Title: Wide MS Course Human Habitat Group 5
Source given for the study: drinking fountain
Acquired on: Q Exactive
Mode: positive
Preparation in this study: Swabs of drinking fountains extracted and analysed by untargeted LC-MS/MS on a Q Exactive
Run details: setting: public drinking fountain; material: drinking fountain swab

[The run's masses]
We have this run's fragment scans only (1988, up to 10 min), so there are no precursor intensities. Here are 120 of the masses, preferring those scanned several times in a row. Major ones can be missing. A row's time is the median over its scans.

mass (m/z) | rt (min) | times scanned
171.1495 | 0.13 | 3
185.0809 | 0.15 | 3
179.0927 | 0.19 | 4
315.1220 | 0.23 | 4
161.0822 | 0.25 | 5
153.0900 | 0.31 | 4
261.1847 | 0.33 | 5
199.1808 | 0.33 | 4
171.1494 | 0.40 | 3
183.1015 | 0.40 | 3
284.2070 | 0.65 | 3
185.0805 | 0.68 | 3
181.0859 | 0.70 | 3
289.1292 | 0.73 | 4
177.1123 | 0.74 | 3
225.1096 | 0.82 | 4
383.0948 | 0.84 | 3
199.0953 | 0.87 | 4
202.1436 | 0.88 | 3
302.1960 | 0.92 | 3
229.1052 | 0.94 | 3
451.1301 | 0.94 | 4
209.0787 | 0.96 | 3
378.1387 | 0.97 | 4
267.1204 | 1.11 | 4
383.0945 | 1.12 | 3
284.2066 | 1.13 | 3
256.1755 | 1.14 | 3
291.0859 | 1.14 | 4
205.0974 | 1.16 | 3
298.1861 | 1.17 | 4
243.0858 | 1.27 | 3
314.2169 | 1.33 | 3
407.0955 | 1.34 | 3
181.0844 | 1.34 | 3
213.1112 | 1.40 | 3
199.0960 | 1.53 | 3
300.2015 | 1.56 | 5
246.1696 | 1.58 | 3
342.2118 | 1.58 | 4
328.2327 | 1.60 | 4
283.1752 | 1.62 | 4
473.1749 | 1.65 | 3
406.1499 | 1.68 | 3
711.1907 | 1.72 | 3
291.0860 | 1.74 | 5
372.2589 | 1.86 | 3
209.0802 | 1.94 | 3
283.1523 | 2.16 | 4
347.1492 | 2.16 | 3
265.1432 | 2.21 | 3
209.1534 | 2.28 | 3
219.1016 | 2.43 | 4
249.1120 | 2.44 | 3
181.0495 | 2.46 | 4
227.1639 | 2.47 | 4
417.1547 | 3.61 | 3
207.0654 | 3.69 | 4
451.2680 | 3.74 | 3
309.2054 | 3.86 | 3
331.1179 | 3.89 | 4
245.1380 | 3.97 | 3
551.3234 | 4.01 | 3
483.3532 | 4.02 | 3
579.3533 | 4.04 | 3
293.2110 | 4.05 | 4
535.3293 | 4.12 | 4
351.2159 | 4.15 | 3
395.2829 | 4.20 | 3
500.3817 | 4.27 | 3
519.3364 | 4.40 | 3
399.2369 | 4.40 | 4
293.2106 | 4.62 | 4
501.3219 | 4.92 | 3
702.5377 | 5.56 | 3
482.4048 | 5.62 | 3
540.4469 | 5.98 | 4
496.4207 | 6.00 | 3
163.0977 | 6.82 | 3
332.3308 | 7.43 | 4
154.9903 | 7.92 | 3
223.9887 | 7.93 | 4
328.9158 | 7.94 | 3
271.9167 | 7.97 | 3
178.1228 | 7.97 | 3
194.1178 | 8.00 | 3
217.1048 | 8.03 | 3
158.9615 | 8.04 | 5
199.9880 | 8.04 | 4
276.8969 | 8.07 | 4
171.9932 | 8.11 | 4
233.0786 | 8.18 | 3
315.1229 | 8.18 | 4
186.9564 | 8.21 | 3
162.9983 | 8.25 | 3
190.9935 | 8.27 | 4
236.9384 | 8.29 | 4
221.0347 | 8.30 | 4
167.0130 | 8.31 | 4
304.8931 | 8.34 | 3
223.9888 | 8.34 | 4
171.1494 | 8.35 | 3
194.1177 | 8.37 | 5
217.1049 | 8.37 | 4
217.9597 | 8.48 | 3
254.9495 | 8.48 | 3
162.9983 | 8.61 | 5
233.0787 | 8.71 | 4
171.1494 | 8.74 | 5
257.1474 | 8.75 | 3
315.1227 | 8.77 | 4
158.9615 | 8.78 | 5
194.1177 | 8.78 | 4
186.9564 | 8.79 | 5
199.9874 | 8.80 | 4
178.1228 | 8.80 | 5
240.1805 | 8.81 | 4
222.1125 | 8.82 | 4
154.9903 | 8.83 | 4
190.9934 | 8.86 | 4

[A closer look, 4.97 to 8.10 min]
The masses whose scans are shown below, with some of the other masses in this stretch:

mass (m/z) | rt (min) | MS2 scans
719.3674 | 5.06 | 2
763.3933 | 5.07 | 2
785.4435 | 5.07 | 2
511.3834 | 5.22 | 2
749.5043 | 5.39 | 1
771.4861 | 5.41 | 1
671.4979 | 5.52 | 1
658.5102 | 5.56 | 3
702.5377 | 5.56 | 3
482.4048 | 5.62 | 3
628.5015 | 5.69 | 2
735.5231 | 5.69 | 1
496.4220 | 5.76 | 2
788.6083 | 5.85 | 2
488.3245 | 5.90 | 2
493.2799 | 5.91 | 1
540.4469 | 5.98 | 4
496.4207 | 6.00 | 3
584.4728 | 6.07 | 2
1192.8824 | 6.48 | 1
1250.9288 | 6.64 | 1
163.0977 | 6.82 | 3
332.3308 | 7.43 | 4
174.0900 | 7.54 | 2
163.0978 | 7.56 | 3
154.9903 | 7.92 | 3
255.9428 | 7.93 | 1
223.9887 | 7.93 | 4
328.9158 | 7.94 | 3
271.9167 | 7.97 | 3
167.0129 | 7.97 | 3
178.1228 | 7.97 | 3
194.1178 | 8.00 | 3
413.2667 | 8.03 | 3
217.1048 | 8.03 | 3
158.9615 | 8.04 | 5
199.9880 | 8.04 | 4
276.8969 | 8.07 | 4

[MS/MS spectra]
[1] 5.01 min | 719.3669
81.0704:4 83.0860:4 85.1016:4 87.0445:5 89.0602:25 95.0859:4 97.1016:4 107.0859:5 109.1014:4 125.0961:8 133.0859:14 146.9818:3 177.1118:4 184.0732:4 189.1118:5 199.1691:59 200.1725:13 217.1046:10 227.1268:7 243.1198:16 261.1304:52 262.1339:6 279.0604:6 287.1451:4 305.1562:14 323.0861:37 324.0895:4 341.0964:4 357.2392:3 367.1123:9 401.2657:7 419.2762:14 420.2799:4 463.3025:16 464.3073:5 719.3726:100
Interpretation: By mass alone: 125.0961 C8H13O+, 109.1014 C8H13+, 107.0859 C8H11+, 97.1016 C7H13+, 95.0859 C7H11+, 89.0602 C4H9O2+, 87.0445 C4H7O2+, 85.1016 C6H13+, 83.0860 C6H11+, 81.0704 C6H9+. Possible markers: 89.0602 (polyethylene glycol unit).

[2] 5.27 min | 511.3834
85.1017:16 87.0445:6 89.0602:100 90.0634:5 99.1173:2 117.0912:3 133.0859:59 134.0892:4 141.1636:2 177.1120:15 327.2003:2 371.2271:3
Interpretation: [M+H]+ of C26H54O9; a weak lead is CCCCCCCCCCOCCOCCOCCOCCOCCOCCOCCOCCO or something close to it. Estimated probability 0.60. Class: Organooxygen compounds.
Peak assignments:
- 177.1120 C8H17O4+
- 89.0602 C4H9O2+
- 87.0445 C4H7O2+
- 85.1017 C6H13+

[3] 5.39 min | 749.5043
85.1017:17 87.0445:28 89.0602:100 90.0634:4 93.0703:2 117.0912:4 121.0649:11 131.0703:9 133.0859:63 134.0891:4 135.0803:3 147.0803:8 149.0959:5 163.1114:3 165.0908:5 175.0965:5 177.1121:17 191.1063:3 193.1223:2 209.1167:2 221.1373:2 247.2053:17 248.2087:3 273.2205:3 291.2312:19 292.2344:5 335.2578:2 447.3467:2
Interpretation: [M+H]+ of C39H72O13; a weak lead is CCCCCCCCCc1ccc(OCCOCCOCCOCCOCCOCCOCCOCCOCCOCCOCCOCCO)cc1 or something close to it. Estimated probability 0.52. Class: Phenol ethers.
Candidates for C39H72O13 [M+H]+, with the chance of each:
- CCCCCCCCCc1ccc(OCCOCCOCCOCCOCCOCCOCCOCCOCCOCCOCCOCCO)cc1, p=0.38
- other, p=0.62
Peak assignments:
- 291.2312 C19H31O2+
- 247.2053 C17H27O+
- 177.1121 C8H17O4+
- 175.0965 C8H15O4+
- 165.0908 C10H13O2+
- 149.0959 C10H13O+
- 147.0803 C10H11O+
- 131.0703 C6H11O3+
- 121.0649 C8H9O+
- 89.0602 C4H9O2+
- 87.0445 C4H7O2+
- 85.1017 C6H13+

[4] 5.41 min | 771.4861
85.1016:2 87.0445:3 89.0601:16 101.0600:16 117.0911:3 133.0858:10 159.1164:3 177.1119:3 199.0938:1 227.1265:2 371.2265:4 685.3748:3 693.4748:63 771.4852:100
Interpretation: Elutes with scan 3, and together they fit one molecule, C39H72O13, as [M+H]+ there and [M+Na]+ here. The ion is then C39H72NaO13+.

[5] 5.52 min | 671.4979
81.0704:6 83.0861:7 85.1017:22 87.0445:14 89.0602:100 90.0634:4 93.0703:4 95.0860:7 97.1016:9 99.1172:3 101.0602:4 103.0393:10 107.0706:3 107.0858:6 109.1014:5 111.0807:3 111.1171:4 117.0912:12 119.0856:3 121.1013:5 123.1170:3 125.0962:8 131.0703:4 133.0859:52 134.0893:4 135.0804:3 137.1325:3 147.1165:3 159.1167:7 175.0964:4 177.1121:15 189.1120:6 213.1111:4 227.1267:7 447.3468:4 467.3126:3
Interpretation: C34H71O12+; most likely C34H70O12 as [M+H]+. No structure assigned. Estimated probability 0.76. Class: Organooxygen compounds.
Candidates for C34H70O12 [M+H]+, with the chance of each:
- CCCCCCCCCCCCOCCOCCOCCOCCOCCOCCOCCOCCOCCOCCOCCO, p=0.40
- other, p=0.60
Peak assignments:
- 227.1267 C12H19O4+
- 189.1120 C9H17O4+
- 177.1121 C8H17O4+
- 175.0964 C8H15O4+
- 159.1167 C12H15+
- 131.0703 C6H11O3+
- 125.0962 C8H13O+
- 121.1013 C9H13+
- 117.0912 C6H13O2+
- 109.1014 C8H13+
- 107.0858 C8H11+
- 103.0393 C4H7O3+
- 101.0602 C5H9O2+
- 97.1016 C7H13+
- 95.0860 C7H11+
- 93.0703 C7H9+
- 89.0602 C4H9O2+
- 87.0445 C4H7O2+
- 85.1017 C6H13+
- 83.0861 C6H11+
- 81.0704 C6H9+

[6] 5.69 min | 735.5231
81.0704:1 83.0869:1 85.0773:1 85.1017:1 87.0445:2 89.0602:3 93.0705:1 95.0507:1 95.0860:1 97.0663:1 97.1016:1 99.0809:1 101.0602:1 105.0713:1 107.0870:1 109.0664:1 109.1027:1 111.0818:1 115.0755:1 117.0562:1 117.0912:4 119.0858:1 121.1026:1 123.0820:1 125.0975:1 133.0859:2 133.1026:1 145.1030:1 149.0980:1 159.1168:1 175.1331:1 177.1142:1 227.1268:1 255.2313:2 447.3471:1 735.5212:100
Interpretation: Best ion formula, uncertain: C37H76NaO12+. This ion alone may not settle the call. Estimated probability 0.57.
Peak assignments:
- 735.5212 C37H76NaO12+ (precursor)
- 255.2313 C16H31O2+
- 227.1268 C12H19O4+
- 175.1331 C9H19O3+
- 159.1168 C12H15+
- 119.0858 C9H11+
- 117.0912 C6H13O2+
- 115.0755 C6H11O2+
- 101.0602 C5H9O2+
- 99.0809 C6H11O+
- 97.1016 C7H13+
- 95.0860 C7H11+
- 93.0705 C7H9+
- 89.0602 C4H9O2+
- 87.0445 C4H7O2+
- 85.1017 C6H13+
- 81.0704 C6H9+

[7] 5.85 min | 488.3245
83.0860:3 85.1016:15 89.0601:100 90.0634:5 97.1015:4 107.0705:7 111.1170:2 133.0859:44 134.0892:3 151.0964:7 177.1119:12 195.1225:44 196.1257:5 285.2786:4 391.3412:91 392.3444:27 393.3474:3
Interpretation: [M+NH4]+ of C22H46O8S; probably CCCCCCCCCCCCCCOCCOCCOCCOCCOS(=O)(=O)O or a near isomer. Estimated probability 0.74. Class: Organic sulfuric acids and derivatives.
Peak assignments:
- 391.3412 C22H47O5+ (loss of H3NO3S)
- 195.1225 C8H19O5+
- 177.1119 C8H17O4+
- 151.0964 C6H15O4+
- 107.0705 C4H11O3+
- 89.0601 C4H9O2+
- 85.1016 C6H13+

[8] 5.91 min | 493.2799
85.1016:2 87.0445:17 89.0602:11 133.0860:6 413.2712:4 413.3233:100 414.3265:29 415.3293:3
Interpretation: Comes out with scan 7, and the two masses fit one molecule, C22H46O8S, as [M+NH4]+ there and [M+Na]+ here. [M+Na]+ of C22H46O8S; probably CCCCCCCCCCCCCCOCCOCCOCCOCCOS(=O)(=O)O or a near isomer. Estimated probability 0.74. Class: Organic sulfuric acids and derivatives.
Peak assignments:
- 413.3233 C22H46NaO5+ (loss of SO3)
- 413.2712 C21H42NaO4S+ (loss of CH4O4)
- 89.0602 C4H9O2+
- 87.0445 C4H7O2+

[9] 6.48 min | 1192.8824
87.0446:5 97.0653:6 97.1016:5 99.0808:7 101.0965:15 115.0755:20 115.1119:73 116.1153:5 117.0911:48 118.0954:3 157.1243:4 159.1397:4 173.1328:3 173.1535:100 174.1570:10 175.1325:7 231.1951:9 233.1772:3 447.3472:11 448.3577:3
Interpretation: By mass alone: 117.0911 C6H13O2+, 115.1119 C7H15O+, 115.0755 C6H11O2+, 101.0965 C6H13O+, 99.0808 C6H11O+, 97.1016 C7H13+, 97.0653 C6H9O+, 87.0446 C4H7O2+.

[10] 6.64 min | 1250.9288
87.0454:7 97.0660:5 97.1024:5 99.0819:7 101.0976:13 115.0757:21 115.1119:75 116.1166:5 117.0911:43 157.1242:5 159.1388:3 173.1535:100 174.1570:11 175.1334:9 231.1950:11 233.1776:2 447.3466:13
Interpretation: By mass alone: 117.0911 C6H13O2+, 115.1119 C7H15O+, 115.0757 C6H11O2+.

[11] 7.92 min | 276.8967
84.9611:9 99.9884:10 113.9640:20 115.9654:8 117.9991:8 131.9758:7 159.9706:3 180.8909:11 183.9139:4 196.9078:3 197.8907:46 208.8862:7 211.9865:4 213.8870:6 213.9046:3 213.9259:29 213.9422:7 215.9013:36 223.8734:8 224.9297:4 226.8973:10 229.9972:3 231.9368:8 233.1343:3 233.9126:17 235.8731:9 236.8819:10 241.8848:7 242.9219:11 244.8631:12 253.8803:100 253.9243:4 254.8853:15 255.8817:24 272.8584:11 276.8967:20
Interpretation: Likely inorganic or metal-containing ion. Estimated probability 0.80.

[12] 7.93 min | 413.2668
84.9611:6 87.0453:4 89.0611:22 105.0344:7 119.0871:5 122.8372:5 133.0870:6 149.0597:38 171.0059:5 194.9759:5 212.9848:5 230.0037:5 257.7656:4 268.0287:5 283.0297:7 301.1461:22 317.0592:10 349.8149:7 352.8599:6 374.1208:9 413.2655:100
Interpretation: The ion is C24H38NaO4+. A better scan would help confirm this.

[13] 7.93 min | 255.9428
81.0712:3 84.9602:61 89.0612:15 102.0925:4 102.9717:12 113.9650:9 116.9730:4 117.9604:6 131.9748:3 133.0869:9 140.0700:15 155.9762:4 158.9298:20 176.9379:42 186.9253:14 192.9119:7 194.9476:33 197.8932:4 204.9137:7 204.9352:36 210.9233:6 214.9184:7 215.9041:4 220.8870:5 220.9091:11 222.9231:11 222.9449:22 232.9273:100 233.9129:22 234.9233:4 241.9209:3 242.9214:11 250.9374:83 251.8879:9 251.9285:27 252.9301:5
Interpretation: Likely inorganic or metal-containing ion. Estimated probability 0.80.

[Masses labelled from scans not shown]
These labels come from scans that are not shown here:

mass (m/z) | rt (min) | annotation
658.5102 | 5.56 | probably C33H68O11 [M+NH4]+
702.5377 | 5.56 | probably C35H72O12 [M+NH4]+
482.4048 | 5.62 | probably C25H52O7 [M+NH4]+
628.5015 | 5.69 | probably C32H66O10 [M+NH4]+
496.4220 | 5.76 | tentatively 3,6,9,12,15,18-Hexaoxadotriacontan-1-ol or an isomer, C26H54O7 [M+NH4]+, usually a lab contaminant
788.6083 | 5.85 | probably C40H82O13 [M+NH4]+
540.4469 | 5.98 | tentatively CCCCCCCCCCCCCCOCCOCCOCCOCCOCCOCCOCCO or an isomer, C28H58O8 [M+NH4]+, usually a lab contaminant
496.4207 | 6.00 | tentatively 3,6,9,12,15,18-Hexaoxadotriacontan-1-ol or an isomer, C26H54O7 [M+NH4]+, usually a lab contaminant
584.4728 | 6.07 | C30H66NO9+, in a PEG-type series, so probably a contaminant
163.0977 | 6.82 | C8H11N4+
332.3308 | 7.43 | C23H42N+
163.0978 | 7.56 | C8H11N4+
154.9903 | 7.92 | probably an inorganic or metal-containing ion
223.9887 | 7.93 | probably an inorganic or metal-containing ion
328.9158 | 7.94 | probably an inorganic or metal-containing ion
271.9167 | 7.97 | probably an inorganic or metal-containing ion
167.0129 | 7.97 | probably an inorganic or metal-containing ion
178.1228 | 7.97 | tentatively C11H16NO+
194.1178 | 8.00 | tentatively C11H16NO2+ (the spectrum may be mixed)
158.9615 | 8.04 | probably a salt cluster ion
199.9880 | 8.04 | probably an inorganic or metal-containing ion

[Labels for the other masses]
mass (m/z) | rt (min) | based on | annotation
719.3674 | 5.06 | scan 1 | unlabelled
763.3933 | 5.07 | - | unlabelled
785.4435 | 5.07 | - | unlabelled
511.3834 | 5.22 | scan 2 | tentatively CCCCCCCCCCOCCOCCOCCOCCOCCOCCOCCOCCO or an isomer, C26H54O9 [M+H]+, usually a lab contaminant
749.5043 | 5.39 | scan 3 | tentatively CCCCCCCCCc1ccc(OCCOCCOCCOCCOCCOCCOCCOCCOCCOCCOCCOCCO)cc1 or an isomer, C39H72O13 [M+H]+, usually a lab contaminant
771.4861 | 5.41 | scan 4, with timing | probably [M+Na]+ of the molecule that gives 749.5043 (C39H72O13), usually a lab contaminant
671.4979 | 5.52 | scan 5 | probably C34H70O12 [M+H]+
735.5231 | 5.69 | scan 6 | tentatively C37H76NaO12+
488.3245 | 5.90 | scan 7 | likely CCCCCCCCCCCCCCOCCOCCOCCOCCOS(=O)(=O)O or an isomer, C22H46O8S [M+NH4]+, usually a lab contaminant
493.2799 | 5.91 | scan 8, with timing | probably [M+Na]+ of the molecule that gives 488.3245 (likely CCCCCCCCCCCCCCOCCOCCOCCOCCOS(=O)(=O)O or an isomer), usually a lab contaminant
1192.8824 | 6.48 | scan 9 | unlabelled
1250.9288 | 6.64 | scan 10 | unlabelled
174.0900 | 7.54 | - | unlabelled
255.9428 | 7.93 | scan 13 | probably an inorganic or metal-containing ion
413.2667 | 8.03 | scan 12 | probably C24H38NaO4+
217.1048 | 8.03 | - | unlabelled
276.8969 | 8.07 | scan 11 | probably an inorganic or metal-containing ion

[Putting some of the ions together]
- At 5.39 min, 2 masses probably come from one molecule, tentatively CCCCCCCCCc1ccc(OCCOCCOCCOCCOCCOCCOCCOCCOCCOCCOCCOCCO)cc1 or an isomer (C39H72O13), usually a lab contaminant: 749.5043 [M+H]+ and 771.4861 [M+Na]+.
- At 5.90 min, 2 masses probably come from one molecule, likely CCCCCCCCCCCCCCOCCOCCOCCOCCOS(=O)(=O)O or an isomer (C22H46O8S), usually a lab contaminant: 488.3245 [M+NH4]+ and 493.2799 [M+Na]+.